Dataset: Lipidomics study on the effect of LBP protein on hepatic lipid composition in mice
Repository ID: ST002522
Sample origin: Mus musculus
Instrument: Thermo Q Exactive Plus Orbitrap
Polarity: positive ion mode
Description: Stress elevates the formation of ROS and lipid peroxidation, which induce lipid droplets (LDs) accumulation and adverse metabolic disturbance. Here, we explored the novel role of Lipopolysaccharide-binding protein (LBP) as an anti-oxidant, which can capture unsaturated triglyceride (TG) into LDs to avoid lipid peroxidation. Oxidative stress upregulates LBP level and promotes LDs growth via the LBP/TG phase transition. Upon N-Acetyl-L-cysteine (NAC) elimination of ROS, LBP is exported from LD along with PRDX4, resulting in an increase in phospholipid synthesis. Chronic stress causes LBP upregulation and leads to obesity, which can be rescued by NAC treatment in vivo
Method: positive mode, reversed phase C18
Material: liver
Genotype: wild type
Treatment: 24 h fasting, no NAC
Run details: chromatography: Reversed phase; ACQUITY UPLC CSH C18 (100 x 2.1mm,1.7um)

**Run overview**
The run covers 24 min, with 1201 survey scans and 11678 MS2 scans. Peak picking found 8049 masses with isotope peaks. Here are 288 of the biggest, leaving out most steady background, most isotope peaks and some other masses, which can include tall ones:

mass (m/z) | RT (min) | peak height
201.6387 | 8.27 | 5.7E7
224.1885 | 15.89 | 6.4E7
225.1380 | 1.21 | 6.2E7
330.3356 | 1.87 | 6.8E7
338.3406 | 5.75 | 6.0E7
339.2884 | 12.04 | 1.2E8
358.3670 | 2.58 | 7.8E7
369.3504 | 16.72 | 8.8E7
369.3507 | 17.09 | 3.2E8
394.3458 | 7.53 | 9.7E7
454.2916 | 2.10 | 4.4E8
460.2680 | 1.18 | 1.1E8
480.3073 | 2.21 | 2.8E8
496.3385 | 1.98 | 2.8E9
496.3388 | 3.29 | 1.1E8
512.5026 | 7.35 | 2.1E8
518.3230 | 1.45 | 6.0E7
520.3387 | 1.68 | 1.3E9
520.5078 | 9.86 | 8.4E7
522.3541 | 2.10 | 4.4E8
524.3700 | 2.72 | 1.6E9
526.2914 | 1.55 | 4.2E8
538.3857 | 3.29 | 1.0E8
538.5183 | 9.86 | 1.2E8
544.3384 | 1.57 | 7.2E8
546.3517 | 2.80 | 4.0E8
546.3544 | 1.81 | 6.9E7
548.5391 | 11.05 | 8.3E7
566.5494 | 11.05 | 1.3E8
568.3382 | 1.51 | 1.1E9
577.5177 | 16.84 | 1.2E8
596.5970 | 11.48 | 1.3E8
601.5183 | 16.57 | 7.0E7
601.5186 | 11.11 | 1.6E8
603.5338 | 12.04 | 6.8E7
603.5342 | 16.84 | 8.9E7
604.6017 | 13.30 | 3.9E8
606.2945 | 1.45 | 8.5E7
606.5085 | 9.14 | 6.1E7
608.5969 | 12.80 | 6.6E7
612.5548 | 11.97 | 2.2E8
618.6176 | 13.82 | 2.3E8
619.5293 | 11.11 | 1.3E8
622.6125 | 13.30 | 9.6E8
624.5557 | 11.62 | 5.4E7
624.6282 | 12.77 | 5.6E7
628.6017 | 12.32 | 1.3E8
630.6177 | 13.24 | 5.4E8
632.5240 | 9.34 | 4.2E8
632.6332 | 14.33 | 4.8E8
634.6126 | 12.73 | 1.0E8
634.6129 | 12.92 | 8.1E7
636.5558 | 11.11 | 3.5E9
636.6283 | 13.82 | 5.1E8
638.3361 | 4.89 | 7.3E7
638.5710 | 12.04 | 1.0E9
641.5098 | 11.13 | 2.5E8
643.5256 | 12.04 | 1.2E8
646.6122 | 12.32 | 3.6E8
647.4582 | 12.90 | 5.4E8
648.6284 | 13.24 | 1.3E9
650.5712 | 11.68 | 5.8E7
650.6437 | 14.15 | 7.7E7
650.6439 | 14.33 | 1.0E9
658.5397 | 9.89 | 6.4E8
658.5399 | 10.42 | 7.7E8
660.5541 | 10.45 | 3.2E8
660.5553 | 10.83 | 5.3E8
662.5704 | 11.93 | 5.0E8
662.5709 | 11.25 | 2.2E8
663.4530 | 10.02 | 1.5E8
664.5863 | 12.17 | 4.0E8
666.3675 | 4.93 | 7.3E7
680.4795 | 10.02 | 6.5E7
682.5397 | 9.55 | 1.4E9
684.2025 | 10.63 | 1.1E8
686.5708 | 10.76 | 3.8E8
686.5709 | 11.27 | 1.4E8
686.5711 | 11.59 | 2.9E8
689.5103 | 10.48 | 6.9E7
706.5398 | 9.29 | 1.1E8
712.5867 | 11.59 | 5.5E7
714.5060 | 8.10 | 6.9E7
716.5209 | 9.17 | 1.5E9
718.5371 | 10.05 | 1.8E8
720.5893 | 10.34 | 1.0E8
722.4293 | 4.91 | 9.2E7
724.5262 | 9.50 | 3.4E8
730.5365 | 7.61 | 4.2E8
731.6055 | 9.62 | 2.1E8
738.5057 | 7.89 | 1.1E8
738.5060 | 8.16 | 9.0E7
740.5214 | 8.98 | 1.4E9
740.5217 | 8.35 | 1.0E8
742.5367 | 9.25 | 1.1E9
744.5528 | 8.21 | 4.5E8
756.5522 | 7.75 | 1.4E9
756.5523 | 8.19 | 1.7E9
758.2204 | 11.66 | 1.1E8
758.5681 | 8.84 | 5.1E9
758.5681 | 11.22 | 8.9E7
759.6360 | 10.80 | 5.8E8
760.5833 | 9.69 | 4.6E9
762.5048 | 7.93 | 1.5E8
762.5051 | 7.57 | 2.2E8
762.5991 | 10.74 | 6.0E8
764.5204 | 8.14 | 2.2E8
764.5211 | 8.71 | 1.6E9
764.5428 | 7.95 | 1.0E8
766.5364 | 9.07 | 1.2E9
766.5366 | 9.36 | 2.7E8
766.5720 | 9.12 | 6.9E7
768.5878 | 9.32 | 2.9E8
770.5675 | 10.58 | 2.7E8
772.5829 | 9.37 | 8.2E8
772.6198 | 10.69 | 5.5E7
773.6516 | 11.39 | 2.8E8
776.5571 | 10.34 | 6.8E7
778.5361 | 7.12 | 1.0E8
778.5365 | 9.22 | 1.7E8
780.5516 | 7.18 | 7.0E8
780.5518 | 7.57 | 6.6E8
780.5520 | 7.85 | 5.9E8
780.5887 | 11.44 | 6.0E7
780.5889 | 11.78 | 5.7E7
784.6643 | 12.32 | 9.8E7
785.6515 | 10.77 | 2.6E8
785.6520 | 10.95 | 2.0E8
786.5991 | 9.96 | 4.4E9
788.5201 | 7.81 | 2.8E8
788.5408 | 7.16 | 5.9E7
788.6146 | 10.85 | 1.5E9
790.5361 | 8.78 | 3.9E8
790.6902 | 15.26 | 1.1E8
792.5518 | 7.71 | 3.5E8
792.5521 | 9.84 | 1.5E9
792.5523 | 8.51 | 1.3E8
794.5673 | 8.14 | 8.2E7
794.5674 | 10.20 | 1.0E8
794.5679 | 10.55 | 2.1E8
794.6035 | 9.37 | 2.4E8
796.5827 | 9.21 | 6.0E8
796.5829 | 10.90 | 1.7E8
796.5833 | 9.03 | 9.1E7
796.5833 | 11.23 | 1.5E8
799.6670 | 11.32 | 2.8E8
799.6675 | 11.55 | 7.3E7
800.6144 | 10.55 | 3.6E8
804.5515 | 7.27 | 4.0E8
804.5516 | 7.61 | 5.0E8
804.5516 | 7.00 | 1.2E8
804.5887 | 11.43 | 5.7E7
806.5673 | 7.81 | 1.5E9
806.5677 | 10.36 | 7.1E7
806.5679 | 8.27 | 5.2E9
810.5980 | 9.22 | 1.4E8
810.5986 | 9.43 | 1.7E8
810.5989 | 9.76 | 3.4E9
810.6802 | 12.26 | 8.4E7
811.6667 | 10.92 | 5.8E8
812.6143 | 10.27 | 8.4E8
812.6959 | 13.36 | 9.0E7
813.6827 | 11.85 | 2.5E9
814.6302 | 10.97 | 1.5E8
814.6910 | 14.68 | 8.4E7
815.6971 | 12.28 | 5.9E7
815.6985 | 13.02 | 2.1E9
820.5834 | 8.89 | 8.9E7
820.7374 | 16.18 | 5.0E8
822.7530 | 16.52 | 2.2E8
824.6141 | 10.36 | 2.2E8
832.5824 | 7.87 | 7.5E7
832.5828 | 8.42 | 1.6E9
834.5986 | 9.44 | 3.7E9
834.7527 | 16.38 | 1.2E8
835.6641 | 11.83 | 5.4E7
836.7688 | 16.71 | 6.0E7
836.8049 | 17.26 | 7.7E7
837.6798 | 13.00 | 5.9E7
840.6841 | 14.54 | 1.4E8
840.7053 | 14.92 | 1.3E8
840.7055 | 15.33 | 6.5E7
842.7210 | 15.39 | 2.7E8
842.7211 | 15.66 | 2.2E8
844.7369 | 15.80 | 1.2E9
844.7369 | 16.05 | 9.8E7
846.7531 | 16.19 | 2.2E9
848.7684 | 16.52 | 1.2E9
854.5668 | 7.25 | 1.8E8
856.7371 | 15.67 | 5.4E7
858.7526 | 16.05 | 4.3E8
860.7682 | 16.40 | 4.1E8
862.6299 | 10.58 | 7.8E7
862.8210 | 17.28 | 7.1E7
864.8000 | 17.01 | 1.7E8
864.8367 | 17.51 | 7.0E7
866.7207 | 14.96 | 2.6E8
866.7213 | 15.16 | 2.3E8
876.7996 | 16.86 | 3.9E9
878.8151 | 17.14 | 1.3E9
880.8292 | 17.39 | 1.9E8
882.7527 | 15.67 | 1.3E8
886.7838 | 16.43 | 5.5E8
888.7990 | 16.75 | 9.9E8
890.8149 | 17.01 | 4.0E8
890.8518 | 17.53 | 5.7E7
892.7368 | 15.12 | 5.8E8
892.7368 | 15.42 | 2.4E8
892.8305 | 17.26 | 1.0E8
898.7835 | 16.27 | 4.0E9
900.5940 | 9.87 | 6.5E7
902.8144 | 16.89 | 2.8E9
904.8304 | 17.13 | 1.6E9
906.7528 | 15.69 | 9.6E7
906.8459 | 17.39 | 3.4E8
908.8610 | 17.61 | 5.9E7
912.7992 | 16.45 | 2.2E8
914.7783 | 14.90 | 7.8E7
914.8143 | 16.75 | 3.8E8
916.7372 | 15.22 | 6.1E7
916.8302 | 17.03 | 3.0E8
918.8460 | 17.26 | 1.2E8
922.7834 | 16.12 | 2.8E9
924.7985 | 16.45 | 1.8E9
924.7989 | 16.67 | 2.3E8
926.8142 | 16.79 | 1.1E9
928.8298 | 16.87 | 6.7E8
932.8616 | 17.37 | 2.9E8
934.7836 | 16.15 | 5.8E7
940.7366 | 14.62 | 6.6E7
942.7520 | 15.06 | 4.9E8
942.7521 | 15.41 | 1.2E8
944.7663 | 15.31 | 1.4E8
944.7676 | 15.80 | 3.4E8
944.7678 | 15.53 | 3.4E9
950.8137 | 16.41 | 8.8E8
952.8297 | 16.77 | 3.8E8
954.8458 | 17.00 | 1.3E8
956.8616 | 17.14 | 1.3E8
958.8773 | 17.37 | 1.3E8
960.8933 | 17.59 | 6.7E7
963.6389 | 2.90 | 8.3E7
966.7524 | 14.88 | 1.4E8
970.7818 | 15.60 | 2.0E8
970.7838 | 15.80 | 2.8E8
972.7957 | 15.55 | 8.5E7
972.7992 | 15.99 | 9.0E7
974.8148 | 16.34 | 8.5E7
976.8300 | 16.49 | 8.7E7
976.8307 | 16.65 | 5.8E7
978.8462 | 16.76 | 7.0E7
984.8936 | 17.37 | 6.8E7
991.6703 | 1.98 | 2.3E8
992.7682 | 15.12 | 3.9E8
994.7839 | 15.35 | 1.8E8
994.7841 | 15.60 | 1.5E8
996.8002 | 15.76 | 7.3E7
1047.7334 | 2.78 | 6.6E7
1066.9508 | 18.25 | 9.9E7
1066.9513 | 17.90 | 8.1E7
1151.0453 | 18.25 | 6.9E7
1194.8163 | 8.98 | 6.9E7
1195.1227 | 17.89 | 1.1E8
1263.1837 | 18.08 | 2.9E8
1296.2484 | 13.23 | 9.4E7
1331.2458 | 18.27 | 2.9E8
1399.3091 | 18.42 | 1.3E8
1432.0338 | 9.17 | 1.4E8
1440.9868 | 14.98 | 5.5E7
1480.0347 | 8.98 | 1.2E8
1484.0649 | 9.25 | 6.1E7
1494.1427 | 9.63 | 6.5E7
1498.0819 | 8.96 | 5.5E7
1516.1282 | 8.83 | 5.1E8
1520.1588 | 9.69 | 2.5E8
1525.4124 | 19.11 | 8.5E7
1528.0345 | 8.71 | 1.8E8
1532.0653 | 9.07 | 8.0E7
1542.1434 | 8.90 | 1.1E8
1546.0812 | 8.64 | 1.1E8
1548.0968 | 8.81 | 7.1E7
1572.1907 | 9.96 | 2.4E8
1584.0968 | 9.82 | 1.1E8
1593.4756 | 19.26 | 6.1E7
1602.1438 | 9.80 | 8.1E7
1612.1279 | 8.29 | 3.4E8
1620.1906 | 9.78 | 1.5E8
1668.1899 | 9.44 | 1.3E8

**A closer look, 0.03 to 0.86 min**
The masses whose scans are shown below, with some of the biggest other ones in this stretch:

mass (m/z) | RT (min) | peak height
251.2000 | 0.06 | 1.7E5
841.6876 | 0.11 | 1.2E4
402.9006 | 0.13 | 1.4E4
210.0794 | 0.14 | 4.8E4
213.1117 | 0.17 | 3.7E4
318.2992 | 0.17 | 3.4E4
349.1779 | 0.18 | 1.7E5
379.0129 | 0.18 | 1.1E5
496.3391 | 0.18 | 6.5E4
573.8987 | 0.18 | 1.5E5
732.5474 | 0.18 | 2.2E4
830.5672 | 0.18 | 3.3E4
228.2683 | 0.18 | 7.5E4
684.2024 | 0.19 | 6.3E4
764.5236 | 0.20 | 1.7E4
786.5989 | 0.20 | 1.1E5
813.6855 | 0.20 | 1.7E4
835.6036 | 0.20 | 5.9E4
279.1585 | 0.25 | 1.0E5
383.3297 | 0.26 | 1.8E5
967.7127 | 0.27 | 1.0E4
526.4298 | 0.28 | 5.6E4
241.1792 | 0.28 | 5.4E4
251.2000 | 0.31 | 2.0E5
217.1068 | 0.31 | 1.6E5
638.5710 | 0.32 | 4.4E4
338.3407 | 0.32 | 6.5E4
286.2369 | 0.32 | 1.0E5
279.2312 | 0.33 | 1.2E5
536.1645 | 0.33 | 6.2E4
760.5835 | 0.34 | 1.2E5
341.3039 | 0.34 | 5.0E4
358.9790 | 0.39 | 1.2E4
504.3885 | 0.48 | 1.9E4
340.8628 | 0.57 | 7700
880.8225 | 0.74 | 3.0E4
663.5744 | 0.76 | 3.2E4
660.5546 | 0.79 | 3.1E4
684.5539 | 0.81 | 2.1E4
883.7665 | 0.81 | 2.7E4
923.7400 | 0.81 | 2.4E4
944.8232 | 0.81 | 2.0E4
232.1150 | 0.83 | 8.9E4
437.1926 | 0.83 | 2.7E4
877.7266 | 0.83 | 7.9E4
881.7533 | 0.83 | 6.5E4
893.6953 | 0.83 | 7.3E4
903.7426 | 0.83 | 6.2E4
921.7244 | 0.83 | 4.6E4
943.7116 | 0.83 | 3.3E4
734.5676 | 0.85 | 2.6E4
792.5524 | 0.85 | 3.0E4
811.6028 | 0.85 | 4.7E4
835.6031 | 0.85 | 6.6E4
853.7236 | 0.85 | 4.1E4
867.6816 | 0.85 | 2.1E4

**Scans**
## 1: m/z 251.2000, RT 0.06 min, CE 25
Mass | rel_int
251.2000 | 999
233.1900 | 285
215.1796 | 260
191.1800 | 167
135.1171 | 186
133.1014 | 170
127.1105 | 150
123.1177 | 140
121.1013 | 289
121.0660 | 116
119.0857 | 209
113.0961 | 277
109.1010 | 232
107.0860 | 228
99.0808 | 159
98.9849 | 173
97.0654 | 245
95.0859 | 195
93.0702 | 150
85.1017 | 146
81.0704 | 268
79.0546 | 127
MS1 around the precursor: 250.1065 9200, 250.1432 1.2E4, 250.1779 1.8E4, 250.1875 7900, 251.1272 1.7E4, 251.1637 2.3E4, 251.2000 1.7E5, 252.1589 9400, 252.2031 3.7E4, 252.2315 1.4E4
Composition C16H27O2+; not identified further.
Assigned peaks: 79.0546 C6H7+; 81.0704 C6H9+; 85.1017 C6H13+; 93.0702 C7H9+; 95.0859 C7H11+; 97.0654 C6H9O+; 99.0808 C6H11O+; 107.0860 C8H11+; 109.1010 C8H13+; 113.0961 C7H13O+; 119.0857 C9H11+; 121.0660 C8H9O+; 121.1013 C9H13+; 123.1177 C9H15+; 133.1014 C10H13+; 135.1171 C10H15+; 191.1800 C14H23+ (C2H4O2 lost); 215.1796 C16H23+ (2 H2O lost); 233.1900 C16H25O+ (H2O lost); 251.2000 C16H27O2+ (precursor)

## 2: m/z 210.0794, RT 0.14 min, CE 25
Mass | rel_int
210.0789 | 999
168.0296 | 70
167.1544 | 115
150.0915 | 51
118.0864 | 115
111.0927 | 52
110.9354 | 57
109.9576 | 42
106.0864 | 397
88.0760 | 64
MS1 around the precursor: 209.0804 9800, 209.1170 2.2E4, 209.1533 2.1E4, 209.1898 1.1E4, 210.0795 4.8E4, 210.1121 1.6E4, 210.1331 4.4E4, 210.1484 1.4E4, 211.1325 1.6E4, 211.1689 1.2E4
Ion formula probably C7H16NO4S+. A better scan would help confirm this. The spectrum may be mixed.
Candidates, with the chance of each: 3-[bis(2-hydroxyethyl)amino]propane-1-sulfonic acid, O=S(=O)(O)CCCN(CCO)CCO as [M+H-H2O]+: 0.18; 2-[bis(2-hydroxyethyl)amino]-3-sulfanylpropanoic acid, O=C(O)C(CS)N(CCO)CCO as [M+H]+: 0.07; something else: 0.75
Assigned peaks: 88.0760 C4H10NO+; 106.0864 C4H12NO2+; 118.0864 C5H12NO2+ (C2H4O2S lost); 210.0789 C7H16NO4S+ (precursor)

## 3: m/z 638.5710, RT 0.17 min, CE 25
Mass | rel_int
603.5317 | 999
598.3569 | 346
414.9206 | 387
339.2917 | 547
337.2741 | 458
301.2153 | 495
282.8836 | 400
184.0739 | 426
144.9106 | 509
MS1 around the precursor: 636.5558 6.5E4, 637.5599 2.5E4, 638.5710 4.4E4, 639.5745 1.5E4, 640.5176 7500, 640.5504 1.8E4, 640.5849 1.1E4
Formula only (level 4): ion C39H76NO5+; adduct uncertain.
Assigned peaks: 337.2741 C21H37O3+; 339.2917 C24H37N+•

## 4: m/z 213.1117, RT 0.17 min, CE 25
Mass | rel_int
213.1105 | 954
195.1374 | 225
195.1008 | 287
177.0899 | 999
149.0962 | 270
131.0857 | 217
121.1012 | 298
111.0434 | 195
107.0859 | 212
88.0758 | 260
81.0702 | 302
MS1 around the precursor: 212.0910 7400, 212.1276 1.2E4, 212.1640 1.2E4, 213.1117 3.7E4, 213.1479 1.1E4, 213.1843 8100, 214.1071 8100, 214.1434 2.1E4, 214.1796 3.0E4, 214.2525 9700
Neutral losses: H2O to 195.1008, CH2O2 + H2O to 149.0962, C5H8O4 to 81.0702. By mass alone: 149.0962 C10H13O+, 121.1012 C9H13+, 107.0859 C8H11+, 88.0758 C4H10NO+, 81.0702 C6H9+.

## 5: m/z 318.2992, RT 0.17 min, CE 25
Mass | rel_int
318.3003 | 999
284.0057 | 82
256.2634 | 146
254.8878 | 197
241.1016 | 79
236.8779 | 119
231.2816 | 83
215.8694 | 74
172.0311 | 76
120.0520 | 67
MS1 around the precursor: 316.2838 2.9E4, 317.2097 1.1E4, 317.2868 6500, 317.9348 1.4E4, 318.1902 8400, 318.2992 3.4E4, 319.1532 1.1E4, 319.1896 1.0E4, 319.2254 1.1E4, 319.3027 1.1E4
Composition C18H40NO3+; not identified further. A better scan would help confirm this.

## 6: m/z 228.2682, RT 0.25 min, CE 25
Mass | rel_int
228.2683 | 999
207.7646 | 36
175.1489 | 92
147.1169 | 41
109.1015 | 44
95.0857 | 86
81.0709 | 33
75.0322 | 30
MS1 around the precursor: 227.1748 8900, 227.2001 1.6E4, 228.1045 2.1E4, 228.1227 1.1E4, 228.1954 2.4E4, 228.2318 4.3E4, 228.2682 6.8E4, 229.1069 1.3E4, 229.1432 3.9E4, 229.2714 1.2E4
Composition C15H34N+; not identified further. A better scan would help confirm this. The spectrum may be mixed.

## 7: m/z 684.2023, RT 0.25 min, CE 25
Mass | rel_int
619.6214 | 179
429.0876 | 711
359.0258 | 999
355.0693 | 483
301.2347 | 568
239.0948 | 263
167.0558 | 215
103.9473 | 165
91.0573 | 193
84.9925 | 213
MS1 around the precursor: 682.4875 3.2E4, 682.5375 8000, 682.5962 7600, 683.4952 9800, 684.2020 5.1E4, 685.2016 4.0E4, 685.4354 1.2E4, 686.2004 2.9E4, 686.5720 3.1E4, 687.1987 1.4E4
Reads as siloxane background ion.

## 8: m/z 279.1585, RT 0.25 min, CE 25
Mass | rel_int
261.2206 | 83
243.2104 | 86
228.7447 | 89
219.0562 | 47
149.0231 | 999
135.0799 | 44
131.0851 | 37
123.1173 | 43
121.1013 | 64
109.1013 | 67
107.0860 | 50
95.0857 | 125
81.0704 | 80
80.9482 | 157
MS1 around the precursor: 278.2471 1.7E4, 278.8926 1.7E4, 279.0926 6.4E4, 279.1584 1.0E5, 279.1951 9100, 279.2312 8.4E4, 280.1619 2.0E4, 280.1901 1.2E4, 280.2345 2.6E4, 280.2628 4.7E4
Ion C16H23O4+, likely [M+H]+ of C16H22O4; structure open. Likely class: Benzene and substituted derivatives. The spectrum may be mixed.
Assigned peaks: 81.0704 C6H9+; 95.0857 C7H11+; 107.0860 C8H11+; 109.1013 C8H13+; 121.1013 C9H13+; 123.1173 C9H15+; 135.0799 C9H11O+; 149.0231 C8H5O3+

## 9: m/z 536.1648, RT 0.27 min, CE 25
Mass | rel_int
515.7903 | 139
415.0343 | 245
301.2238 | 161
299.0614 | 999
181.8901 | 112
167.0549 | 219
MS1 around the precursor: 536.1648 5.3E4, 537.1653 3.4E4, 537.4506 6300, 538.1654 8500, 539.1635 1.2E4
Reads as siloxane background ion.

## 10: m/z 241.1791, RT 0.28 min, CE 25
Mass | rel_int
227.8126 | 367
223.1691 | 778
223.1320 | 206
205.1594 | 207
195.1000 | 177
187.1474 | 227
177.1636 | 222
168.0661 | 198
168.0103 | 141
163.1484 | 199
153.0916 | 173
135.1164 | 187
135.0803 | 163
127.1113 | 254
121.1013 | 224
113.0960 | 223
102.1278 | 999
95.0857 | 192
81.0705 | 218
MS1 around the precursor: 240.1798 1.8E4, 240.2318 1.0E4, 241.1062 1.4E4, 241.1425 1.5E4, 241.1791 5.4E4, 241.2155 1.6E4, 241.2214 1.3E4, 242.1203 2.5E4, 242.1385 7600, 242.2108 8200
Composition C14H25O3+; not identified further. The spectrum may be mixed.
Assigned peaks: 81.0705 C6H9+; 95.0857 C7H11+; 113.0960 C7H13O+; 121.1013 C9H13+; 127.1113 C8H15O+; 135.1164 C10H15+; 153.0916 C9H13O2+ (C5H12O lost); 163.1484 C12H19+ (C2H6O3 lost); 177.1636 C13H21+ (CH2O2 + H2O lost); 205.1594 C14H21O+ (2 H2O lost); 223.1691 C14H23O2+ (H2O lost)

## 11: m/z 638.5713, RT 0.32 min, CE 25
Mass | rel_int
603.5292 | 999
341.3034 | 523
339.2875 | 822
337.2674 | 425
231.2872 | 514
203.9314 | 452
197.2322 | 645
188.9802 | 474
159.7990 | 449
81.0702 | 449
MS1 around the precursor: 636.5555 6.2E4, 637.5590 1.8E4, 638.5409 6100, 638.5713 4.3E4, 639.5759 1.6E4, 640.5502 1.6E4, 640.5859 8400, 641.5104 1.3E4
Composition C39H76NO5+; not identified further. Much of the strong signal is not assigned to this ion.

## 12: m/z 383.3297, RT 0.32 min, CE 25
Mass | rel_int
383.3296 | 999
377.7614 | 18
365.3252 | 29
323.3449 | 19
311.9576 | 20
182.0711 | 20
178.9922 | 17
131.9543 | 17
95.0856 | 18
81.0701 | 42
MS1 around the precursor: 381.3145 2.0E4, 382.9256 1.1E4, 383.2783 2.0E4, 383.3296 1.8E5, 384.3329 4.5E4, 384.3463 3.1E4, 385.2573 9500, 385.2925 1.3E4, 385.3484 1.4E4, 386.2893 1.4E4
Composition C27H43O+; not identified further. A better scan would help confirm this.

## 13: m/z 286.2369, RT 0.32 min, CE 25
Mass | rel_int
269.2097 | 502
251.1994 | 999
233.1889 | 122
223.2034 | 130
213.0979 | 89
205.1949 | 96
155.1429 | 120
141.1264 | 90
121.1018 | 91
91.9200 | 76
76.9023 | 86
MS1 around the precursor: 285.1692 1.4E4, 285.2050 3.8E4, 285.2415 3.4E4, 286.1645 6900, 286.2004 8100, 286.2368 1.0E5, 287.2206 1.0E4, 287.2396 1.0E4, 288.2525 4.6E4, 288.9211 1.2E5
Composition C16H32NO3+; not identified further. A better scan would help confirm this.

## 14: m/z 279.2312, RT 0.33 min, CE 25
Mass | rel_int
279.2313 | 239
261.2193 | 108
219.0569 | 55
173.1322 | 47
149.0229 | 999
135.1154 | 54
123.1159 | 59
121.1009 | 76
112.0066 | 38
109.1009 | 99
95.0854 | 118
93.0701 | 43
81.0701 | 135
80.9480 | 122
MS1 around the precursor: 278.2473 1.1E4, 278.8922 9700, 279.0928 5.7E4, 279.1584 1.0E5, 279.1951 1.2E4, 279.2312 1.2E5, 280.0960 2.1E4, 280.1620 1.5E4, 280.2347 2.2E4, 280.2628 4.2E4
Composition C18H31O2+; not identified further. A better scan would help confirm this. The spectrum may be mixed.

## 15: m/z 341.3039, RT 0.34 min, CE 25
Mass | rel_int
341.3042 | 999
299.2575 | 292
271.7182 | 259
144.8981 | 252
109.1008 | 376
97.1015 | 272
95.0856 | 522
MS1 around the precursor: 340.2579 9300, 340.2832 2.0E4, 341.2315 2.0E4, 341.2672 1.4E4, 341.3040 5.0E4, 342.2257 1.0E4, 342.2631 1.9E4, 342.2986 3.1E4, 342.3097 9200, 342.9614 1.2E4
Composition C21H41O3+; not identified further.
Assigned peaks: 95.0856 C7H11+; 97.1015 C7H13+; 109.1008 C8H13+; 299.2575 C18H35O3+ (C3H6 lost); 341.3042 C21H41O3+ (precursor)

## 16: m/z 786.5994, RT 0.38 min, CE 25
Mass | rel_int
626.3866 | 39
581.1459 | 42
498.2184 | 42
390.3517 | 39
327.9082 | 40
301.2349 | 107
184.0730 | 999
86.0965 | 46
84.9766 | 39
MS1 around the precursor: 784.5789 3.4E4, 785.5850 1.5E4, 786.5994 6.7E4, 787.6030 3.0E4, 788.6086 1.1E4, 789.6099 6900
phosphatidylcholine; PC 36:2; C44H84NO8P; [M+H]+.
Assigned peaks: 86.0965 C5H12N+; 184.0730 C5H15NO4P+

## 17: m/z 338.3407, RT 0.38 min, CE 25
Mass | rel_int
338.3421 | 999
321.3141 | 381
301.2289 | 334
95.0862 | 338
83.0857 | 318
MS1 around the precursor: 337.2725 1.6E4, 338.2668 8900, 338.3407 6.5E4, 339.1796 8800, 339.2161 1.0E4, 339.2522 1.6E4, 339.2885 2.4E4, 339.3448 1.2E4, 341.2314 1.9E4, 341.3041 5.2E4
Composition C22H44NO+; not identified further. A better scan would help confirm this.

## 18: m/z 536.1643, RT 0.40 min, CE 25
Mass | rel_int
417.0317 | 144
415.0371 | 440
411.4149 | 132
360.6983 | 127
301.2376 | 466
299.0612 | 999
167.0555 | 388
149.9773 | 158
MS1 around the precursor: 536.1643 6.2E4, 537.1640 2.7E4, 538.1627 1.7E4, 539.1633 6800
Reads as siloxane background ion.

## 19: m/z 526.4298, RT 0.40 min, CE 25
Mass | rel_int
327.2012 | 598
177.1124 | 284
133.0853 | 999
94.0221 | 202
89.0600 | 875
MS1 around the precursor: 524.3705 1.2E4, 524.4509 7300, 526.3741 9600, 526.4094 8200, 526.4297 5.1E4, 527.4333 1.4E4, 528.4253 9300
Ion C27H60NO8+, likely [M+NH4]+ of C27H56O8; structure open. Likely class: Organooxygen compounds.
Candidates for C27H56O8 [M+NH4]+, with the chance of each: CCCCCCCCCCCCCOCCOCCOCCOCCOCCOCCOCCO: 0.19; CCCCCCCCCCCC(C)OCCOCCOCCOCCOCCOCCOCCO (in silico): 0.10; something else: 0.71
Assigned peaks: 327.2012 C14H31O8+

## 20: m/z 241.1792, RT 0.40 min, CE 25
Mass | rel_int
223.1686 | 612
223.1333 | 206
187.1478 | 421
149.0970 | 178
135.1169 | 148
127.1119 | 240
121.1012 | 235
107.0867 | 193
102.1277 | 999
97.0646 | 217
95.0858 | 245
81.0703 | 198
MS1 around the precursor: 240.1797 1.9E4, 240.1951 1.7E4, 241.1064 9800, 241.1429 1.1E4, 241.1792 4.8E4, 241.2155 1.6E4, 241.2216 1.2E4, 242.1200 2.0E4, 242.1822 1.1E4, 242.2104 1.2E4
Composition C14H25O3+; not identified further. The spectrum may be mixed.
Assigned peaks: 81.0703 C6H9+; 95.0858 C7H11+; 97.0646 C6H9O+; 107.0867 C8H11+; 121.1012 C9H13+; 127.1119 C8H15O+; 135.1169 C10H15+; 187.1478 C14H19+ (3 H2O lost); 223.1686 C14H23O2+ (H2O lost)

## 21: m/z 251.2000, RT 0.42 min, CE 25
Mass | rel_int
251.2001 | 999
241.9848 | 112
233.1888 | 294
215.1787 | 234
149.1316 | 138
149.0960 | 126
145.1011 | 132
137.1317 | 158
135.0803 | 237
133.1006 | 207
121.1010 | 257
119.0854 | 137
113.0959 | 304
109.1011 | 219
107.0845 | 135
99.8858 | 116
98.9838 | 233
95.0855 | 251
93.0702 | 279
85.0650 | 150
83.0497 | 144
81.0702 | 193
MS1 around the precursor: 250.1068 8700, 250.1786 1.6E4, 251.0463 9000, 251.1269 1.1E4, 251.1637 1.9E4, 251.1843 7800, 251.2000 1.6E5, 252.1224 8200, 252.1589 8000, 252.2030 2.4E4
Composition C16H27O2+; not identified further.
Candidates for C16H26O2 [M+H]+, with the chance of each: Sclareolide, CC1(C)CCCC2(C)C1CCC1(C)OC(=O)CC12: 0.10; something else: 0.90
Assigned peaks: 81.0702 C6H9+; 83.0497 C5H7O+; 85.0650 C5H9O+; 93.0702 C7H9+; 95.0855 C7H11+; 109.1011 C8H13+; 113.0959 C7H13O+; 119.0854 C9H11+; 121.1010 C9H13+; 133.1006 C10H13+; 135.0803 C9H11O+; 137.1317 C10H17+; 149.0960 C10H13O+; 251.2001 C16H27O2+ (precursor)

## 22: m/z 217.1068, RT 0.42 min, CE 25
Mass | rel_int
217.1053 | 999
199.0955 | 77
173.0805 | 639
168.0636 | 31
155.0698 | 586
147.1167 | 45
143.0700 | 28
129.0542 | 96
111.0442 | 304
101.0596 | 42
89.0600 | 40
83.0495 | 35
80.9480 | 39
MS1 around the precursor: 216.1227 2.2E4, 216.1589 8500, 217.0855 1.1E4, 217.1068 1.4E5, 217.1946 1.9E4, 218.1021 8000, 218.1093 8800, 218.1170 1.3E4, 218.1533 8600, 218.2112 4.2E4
By mass alone: 147.1167 C11H15+, 111.0442 C6H7O2+, 89.0600 C4H9O2+, 83.0495 C5H7O+.

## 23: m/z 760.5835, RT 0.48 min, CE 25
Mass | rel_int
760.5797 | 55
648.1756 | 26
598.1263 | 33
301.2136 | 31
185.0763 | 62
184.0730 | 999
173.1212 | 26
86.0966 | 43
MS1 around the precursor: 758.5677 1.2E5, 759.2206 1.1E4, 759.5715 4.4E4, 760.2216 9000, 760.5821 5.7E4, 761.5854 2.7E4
PC 34:1, C42H82NO8P, [M+H]+; phosphatidylcholine by its class-specific fragments. Sum composition; the individual chains are not resolved.
Assigned peaks: 86.0966 C5H12N+; 184.0730 C5H15NO4P+; 760.5797 C42H83NO8P+ (precursor)

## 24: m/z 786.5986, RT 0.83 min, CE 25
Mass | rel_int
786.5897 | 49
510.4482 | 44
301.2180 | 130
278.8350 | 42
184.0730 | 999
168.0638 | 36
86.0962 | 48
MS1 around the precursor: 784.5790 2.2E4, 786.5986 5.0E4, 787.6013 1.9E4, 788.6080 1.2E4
Fragments are those of a phosphatidylcholine. Mass fits PC 36:2, C44H84NO8P, as [M+H]+.
Assigned peaks: 86.0962 C5H12N+; 184.0730 C5H15NO4P+; 301.2180 C20H29O2+

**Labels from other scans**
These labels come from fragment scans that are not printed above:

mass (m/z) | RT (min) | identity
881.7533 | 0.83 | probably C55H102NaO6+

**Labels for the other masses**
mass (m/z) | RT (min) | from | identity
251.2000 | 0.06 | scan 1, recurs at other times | C16H27O2+ (perhaps background, or a peak's tail)
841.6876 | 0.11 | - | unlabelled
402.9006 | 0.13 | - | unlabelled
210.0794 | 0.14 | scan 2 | tentatively C7H16NO4S+ (the spectrum may be mixed)
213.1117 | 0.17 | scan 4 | unlabelled
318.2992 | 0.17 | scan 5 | probably C18H40NO3+
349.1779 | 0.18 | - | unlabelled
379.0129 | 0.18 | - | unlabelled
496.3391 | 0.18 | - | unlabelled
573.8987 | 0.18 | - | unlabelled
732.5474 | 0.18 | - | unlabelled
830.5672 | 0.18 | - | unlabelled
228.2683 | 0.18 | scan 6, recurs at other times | probably C15H34N+ (the spectrum may be mixed) (perhaps background, or a peak's tail)
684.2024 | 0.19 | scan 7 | probably a siloxane background ion
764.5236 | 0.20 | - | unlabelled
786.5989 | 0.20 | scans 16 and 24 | PC 36:2, C44H84NO8P [M+H]+
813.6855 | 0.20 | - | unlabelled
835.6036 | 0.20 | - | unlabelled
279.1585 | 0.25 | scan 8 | probably C16H22O4 [M+H]+ (the spectrum may be mixed)
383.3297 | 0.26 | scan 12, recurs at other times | probably C27H43O+ (perhaps background, or a peak's tail)
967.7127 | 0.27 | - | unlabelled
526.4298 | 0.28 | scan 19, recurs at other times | probably C27H56O8 [M+NH4]+ (perhaps background, or a peak's tail)
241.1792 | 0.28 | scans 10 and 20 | C14H25O3+ (the spectrum may be mixed)
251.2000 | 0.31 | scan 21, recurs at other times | C16H27O2+ (perhaps background, or a peak's tail)
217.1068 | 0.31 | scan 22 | unlabelled
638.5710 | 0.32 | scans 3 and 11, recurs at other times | C39H76NO5+ (perhaps background, or a peak's tail)
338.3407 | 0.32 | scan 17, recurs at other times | probably C22H44NO+ (perhaps background, or a peak's tail)
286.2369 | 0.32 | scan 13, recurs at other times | probably C16H32NO3+ (perhaps background, or a peak's tail)
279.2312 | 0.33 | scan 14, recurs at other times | probably C18H31O2+ (the spectrum may be mixed) (perhaps background, or a peak's tail)
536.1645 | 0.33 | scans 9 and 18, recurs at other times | probably a siloxane background ion (perhaps background, or a peak's tail)
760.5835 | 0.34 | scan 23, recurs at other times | PC 34:1, C42H82NO8P [M+H]+ (perhaps background, or a peak's tail)
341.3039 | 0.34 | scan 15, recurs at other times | C21H41O3+ (perhaps background, or a peak's tail)
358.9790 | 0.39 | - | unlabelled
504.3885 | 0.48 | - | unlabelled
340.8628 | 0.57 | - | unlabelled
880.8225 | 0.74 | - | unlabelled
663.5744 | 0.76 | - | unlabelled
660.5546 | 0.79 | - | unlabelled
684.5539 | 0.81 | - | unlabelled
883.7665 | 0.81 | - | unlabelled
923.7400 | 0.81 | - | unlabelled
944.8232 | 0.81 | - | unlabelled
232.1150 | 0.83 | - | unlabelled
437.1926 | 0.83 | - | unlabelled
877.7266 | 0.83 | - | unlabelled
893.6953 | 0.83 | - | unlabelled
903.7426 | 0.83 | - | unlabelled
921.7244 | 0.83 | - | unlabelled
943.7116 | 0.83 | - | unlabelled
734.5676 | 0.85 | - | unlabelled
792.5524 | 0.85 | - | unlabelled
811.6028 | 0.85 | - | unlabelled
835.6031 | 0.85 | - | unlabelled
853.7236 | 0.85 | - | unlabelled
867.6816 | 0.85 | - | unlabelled